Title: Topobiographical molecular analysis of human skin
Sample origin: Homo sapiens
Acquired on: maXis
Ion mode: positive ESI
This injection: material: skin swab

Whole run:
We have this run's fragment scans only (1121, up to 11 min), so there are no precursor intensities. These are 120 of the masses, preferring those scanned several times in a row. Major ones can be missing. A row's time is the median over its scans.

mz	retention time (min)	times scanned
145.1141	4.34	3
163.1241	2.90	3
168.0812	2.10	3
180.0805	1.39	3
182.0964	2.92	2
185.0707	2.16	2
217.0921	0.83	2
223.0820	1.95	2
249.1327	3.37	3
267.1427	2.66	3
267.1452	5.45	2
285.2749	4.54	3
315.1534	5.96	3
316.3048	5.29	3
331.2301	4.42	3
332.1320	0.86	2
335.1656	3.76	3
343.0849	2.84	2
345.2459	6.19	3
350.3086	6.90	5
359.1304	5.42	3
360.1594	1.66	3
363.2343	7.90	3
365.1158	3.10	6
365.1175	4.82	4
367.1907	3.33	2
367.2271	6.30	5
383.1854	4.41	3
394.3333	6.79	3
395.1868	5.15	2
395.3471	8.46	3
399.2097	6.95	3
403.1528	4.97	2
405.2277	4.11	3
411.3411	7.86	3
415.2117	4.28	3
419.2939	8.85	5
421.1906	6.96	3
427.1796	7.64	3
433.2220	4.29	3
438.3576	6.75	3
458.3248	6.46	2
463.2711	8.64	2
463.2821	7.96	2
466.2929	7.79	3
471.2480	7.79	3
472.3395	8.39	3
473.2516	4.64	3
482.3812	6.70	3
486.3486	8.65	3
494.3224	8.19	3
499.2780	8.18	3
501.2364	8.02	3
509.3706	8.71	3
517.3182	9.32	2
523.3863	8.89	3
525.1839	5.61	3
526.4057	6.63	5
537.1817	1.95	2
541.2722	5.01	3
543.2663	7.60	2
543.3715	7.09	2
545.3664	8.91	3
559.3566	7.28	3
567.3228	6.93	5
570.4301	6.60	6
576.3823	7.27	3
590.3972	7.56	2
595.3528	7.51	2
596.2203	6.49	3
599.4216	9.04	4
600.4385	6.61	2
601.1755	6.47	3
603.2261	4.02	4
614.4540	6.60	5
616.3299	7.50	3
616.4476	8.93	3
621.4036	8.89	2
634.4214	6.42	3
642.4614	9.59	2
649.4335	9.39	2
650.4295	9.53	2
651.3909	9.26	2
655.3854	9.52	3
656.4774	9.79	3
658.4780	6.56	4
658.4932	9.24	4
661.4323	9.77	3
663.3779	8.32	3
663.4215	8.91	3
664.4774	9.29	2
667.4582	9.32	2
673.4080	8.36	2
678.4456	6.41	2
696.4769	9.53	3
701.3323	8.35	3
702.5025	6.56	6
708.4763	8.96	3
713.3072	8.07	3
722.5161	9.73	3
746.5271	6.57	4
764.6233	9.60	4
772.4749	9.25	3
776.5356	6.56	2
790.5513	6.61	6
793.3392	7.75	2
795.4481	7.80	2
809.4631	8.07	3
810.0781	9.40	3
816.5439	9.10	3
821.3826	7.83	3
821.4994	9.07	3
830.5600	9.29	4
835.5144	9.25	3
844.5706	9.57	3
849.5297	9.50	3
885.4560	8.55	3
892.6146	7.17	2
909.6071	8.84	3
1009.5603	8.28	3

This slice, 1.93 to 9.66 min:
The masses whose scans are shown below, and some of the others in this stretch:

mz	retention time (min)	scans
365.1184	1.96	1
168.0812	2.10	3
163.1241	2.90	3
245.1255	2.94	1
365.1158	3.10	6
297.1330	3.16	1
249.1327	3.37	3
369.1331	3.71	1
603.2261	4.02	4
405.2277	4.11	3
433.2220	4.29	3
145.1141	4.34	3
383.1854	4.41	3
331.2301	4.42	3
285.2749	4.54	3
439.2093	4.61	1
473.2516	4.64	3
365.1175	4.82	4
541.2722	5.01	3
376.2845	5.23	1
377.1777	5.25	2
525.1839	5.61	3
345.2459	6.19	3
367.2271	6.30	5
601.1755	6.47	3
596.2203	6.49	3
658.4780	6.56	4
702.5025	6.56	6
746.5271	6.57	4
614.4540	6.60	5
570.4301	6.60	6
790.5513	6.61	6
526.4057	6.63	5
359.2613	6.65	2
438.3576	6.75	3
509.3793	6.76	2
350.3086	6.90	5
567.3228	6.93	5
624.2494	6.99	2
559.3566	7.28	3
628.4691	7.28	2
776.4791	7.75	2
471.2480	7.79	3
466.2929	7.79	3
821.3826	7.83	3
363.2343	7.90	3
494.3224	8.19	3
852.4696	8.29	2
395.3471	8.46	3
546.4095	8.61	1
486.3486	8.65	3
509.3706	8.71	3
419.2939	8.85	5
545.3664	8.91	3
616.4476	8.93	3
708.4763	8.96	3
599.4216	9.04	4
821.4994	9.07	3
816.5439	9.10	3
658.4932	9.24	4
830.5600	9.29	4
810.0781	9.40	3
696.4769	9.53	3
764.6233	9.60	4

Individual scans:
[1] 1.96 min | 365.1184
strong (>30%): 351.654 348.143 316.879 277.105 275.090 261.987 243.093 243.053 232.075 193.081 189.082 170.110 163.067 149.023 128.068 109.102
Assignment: Ion formula probably C16H22NaO8+. This ion alone may not settle the call.

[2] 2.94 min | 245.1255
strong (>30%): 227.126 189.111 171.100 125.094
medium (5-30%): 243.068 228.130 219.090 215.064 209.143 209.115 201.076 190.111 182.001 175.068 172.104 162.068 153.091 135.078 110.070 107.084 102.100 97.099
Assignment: Ion formula probably C14H17N2O2+. A better scan would help confirm this.

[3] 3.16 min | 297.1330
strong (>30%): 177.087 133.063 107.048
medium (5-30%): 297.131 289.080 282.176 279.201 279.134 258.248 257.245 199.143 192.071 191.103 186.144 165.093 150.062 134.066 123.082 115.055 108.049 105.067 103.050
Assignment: Ion formula probably C15H21O6+. (p = 0.56).
Assigned peaks:
  297.131 precursor
  133.063 C9H9O+
  115.055 C9H7+
  107.048 C7H7O+

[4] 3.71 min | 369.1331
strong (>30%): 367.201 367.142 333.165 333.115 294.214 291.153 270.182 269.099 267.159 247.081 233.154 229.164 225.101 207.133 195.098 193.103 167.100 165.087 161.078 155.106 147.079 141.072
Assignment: Ion formula probably C21H21O6+. This ion alone may not settle the call.

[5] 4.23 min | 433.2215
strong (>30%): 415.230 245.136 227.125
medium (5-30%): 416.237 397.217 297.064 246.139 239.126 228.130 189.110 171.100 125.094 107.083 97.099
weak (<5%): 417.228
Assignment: Ion formula probably C24H33O7+. This spectrum alone may not be enough to confirm it. (p = 0.60).
Assigned peaks:
  245.136 C12H21O5+
  239.126 C13H19O4+
  227.125 C12H19O4+
  189.110 C9H17O4+
  171.100 C9H15O3+
  125.094 C8H13O+
  97.099 C7H13+

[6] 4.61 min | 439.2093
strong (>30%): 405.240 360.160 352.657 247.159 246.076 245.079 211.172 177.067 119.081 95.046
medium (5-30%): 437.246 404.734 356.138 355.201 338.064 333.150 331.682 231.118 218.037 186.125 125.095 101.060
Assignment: Ion formula probably C24H32NaO6+.

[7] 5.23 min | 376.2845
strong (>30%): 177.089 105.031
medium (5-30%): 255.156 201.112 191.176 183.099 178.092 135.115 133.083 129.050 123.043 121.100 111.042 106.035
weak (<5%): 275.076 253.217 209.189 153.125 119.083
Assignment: Ion formula probably C23H38NO3+. This spectrum alone may not be enough to confirm it. (p = 0.60).
Assigned peaks:
  253.217 C16H29O2+
  209.189 C14H25O+
  183.099 C10H15O3+
  177.089 C11H13O2+
  153.125 C10H17O+
  135.115 C10H15+
  123.043 C7H7O2+
  121.100 C9H13+
  119.083 C9H11+
  111.042 C6H7O2+
  105.031 C7H5O+

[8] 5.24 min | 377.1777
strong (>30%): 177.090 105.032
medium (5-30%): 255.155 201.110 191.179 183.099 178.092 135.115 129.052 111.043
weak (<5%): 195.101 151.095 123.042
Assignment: Tentatively Triethylene glycol dibenzoate, O=C(OCCOCCOCCOC(=O)c1ccccc1)c1ccccc1 (C20H22O6, [M+NH4]+). The selected precursor is its M+1 isotope peak. (p = 0.52)

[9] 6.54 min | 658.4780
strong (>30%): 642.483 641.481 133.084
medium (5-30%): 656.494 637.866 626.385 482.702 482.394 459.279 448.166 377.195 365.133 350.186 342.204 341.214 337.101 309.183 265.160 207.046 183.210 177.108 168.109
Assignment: Ion formula probably C32H68NO12+. This spectrum alone may not be enough to confirm it.

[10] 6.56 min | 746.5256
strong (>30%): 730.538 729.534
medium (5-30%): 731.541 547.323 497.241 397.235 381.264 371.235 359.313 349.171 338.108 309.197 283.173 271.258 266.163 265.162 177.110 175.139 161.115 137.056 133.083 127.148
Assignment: Ion formula probably C36H76NO14+. This spectrum alone may not be enough to confirm it.

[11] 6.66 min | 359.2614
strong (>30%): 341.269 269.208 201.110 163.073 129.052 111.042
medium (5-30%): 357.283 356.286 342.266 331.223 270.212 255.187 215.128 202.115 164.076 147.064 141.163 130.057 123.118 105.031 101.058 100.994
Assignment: Reads as magnesium adduct ion (MgC17H36N4ONa+). (p = 0.52)

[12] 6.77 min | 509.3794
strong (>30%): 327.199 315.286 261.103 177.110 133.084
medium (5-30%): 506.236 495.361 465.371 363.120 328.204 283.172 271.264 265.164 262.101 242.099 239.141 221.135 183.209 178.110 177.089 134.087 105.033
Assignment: Ion formula probably C30H53O6+. A better scan would help confirm this. (p = 0.76).
Assigned peaks:
  495.361 C29H51O6+ (CH2 lost)
  315.286 C19H39O3+
  271.264 C17H35O2+
  265.164 C12H25O6+
  239.141 C17H19O+
  221.135 C10H21O5+
  183.209 C13H27+
  177.089 C11H13O2+
  105.033 C7H5O+

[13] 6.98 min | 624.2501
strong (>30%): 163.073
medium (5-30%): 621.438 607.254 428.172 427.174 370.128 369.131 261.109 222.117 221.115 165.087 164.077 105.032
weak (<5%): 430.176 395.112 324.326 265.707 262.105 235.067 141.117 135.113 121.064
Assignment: Ion formula probably C26H42NO16+. A better scan would help confirm this. (p = 0.77).
Assigned peaks:
  395.112 C15H23O12+
  262.105 C14H16NO4+
  261.109 C15H17O4+
  221.115 C13H17O3+
  163.073 C10H11O2+
  121.064 C8H9O+
  105.032 C7H5O+

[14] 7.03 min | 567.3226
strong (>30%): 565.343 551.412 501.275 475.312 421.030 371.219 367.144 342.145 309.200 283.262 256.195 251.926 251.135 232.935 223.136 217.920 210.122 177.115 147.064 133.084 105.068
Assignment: Ion formula probably C25H52NaO10S+. A better scan would help confirm this.

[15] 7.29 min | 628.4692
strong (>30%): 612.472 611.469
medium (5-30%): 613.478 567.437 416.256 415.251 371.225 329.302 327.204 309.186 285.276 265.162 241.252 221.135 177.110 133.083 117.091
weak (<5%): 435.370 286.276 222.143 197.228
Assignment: Ion formula probably C34H66N3O5S+. (p = 0.50).
Chance of each structure for C34H65N3O5S [M+H]+:
  Squalamine, CC(C)C(CCC(C)C1CCC2C3C(O)CC4CC(NCCCNCCCCN)CCC4(C)C3CCC12C)OS(=O)(=O)O (36%)
  none of these (64%)
Assigned peaks:
  415.251 C22H39O5S+
  371.225 C20H35O4S+
  329.302 C20H41O3+
  327.204 C20H27N2O2+
  285.276 C18H37O2+
  265.162 C16H25OS+
  241.252 C16H33O+
  222.143 C8H20N3O4+
  117.091 C6H13O2+

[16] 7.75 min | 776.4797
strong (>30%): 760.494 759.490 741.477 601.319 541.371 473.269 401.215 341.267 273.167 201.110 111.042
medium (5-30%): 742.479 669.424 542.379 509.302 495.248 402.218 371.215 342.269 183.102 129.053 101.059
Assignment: Likely formula C39H66O14 ([M+NH4]+, ion C39H70NO14+). (p = 0.90).
Assigned peaks:
  601.319 C30H49O12+
  541.371 C30H53O8+
  473.269 C24H41O9+
  401.215 C20H33O8+
  341.267 C20H37O4+
  273.167 C14H25O5+
  201.110 C10H17O4+
  183.102 C10H15O3+
  129.053 C6H9O3+
  111.042 C6H7O2+
  101.059 C5H9O2+

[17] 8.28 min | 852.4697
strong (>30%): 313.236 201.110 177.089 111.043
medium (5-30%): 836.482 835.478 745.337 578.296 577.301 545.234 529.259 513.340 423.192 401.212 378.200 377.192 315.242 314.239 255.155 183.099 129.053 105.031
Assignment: Ion formula probably C44H70NO15+. (p = 0.67).
Assigned peaks:
  545.234 C29H37O10+
  529.259 C26H41O11+
  513.340 C28H49O8+
  423.192 C29H27O3+
  313.236 C18H33O4+
  255.155 C14H23O4+
  201.110 C10H17O4+
  183.099 C10H15O3+
  177.089 C11H13O2+
  129.053 C6H9O3+
  111.043 C6H7O2+
  105.031 C7H5O+

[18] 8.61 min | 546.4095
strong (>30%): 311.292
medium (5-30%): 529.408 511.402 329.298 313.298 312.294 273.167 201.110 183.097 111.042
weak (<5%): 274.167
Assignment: Ion formula probably C28H61KNO6+. This ion alone may not settle the call.

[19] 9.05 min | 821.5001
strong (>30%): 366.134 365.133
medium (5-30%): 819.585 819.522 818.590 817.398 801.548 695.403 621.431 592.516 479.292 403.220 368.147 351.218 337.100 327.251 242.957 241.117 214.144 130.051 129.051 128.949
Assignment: Likely formula C43H74O13 ([M+Na]+, ion C43H74NaO13+). This ion alone may not settle the call. (p = 0.73).
Assigned peaks:
  351.218 C20H31O5+
  241.117 C14H18NaO2+
  129.051 C4H10NaO3+

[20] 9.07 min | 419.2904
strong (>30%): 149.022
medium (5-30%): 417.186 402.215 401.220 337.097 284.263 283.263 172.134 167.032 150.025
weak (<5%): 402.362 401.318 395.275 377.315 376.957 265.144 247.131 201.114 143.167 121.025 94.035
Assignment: Ion formula probably C24H39N2O4+. (p = 0.60).
Assigned peaks:
  283.263 C18H35O2+
  265.144 C15H21O4+
  247.131 C15H19O3+
  172.134 C9H18NO2+
  167.032 C8H7O4+
  149.022 C8H5O3+
  121.025 C2H5N2O4+

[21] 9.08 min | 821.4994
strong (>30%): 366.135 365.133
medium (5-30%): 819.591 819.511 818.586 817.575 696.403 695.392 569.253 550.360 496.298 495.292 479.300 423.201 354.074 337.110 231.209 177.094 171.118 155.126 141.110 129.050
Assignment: Likely formula C43H74O13 ([M+Na]+, ion C43H74NaO13+). This ion alone may not settle the call. (p = 0.73).
Assigned peaks:
  129.050 C4H10NaO3+

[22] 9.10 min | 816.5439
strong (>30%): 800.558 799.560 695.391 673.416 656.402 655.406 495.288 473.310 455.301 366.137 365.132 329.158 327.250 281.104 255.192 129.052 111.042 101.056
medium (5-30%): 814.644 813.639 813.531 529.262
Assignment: Appears at about the same time as scan 19, and together they fit one molecule, C43H74O13, as [M+Na]+ there and [M+NH4]+ here. That would make the ion C43H78NO13+.
Assigned peaks:
  673.416 C35H61O12+
  656.402 C34H58NO11+
  655.406 C35H59O11+
  529.262 C26H41O11+
  495.288 C27H43O8+
  473.310 C25H45O8+
  455.301 C25H43O7+
  366.137 C14H24NO10+
  329.158 C16H25O7+
  327.250 C19H35O4+
  255.192 C15H27O3+
  111.042 C6H7O2+

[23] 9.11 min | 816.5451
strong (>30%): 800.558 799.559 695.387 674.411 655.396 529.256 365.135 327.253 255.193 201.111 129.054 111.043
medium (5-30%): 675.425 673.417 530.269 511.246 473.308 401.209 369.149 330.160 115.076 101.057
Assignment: Elutes with scan 19, and together they fit one molecule, C43H74O13, as [M+Na]+ there and [M+NH4]+ here. The ion is then C43H78NO13+.
Assigned peaks:
  675.425 C35H63O12+
  674.411 C34H60NO12+
  673.417 C35H61O12+
  655.396 C35H59O11+
  529.256 C26H41O11+
  473.308 C25H45O8+
  401.209 C27H29O3+
  327.253 C19H35O4+
  255.193 C15H27O3+
  201.111 C10H17O4+
  129.054 C6H9O3+
  115.076 C6H11O2+
  111.043 C6H7O2+
  101.057 C5H9O2+

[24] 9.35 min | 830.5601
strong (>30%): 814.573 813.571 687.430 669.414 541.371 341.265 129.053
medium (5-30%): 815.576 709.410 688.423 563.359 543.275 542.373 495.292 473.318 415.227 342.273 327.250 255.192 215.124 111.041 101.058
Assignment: Ion formula probably C44H80NO13+. (p = 0.59).
Assigned peaks:
  688.423 C35H62NO12+
  687.430 C36H63O12+
  669.414 C36H61O11+
  543.275 C27H43O11+
  541.371 C30H53O8+
  495.292 C27H43O8+
  341.265 C20H37O4+
  327.250 C19H35O4+
  255.192 C15H27O3+
  215.124 C11H19O4+
  129.053 C6H9O3+
  101.058 C5H9O2+

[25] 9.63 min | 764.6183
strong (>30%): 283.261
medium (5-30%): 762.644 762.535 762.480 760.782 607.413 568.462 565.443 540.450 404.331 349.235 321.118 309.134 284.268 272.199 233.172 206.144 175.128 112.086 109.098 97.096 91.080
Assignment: Tentatively the lipid PA 39:0 (C42H83O8P, [M+NH4]+). (p = 0.65).
Assigned peaks:
  568.462 C30H67NO6P+
  349.235 C21H33O4+
  283.261 C18H35O2+
  272.199 C18H26NO+
  233.172 C12H25O4+

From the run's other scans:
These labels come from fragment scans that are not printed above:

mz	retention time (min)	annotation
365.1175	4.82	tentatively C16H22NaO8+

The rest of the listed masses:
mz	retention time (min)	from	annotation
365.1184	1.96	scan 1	tentatively C16H22NaO8+
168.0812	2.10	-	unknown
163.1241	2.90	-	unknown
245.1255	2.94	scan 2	tentatively C14H17N2O2+
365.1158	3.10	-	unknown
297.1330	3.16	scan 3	tentatively C15H21O6+
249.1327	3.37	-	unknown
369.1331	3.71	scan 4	tentatively C21H21O6+
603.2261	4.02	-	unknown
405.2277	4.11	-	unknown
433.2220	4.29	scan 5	tentatively C24H33O7+
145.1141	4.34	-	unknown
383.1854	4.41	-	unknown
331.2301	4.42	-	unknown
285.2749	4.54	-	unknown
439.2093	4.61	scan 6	tentatively C24H32NaO6+
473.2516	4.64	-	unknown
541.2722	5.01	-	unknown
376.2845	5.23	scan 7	tentatively C23H38NO3+
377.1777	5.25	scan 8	perhaps an isotope peak of C20H26NO6+
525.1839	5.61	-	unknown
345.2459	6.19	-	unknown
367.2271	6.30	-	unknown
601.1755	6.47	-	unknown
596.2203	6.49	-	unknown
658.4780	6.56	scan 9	tentatively C32H68NO12+, in a PEG-type series, so probably a contaminant
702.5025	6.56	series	likely a PEG-type polymer or detergent, one of a series with steps of C2H4O
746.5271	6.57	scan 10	tentatively C36H76NO14+, in a PEG-type series, so probably a contaminant
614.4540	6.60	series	likely a PEG-type polymer or detergent, one of a series with steps of C2H4O
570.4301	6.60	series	likely a PEG-type polymer or detergent, one of a series with steps of C2H4O
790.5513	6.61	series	likely a PEG-type polymer or detergent, one of a series with steps of C2H4O
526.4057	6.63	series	likely a PEG-type polymer or detergent, one of a series with steps of C2H4O
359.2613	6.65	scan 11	probably a magnesium adduct ion
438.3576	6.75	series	likely a PEG-type polymer or detergent, one of a series with steps of C2H4O
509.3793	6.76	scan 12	tentatively C30H53O6+
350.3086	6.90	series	likely a PEG-type polymer or detergent, one of a series with steps of C2H4O
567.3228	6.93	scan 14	tentatively C25H52NaO10S+
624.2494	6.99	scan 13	tentatively C26H42NO16+
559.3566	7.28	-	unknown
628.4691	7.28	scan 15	tentatively C34H66N3O5S+
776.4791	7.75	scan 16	probably C39H66O14 [M+NH4]+
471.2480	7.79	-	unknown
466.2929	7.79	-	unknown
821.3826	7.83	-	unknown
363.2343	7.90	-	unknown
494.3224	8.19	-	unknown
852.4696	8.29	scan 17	tentatively C44H70NO15+
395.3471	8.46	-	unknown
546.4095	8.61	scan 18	tentatively C28H61KNO6+
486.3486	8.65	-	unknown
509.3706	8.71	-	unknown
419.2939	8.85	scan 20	tentatively C24H39N2O4+
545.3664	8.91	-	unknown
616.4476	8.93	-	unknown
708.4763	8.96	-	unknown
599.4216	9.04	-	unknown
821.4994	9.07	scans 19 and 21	probably C43H74O13 [M+Na]+
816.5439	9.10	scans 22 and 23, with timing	probably [M+NH4]+ of the molecule that gives 821.4994 (C43H74O13)
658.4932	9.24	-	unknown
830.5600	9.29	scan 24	tentatively C44H80NO13+
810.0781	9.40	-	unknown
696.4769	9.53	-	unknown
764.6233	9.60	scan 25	tentatively PA 39:0, C42H83O8P [M+NH4]+

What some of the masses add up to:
- At 9.07 min, 2 masses probably come from one molecule, C43H74O13: 821.4994 [M+Na]+ and 816.5439 [M+NH4]+.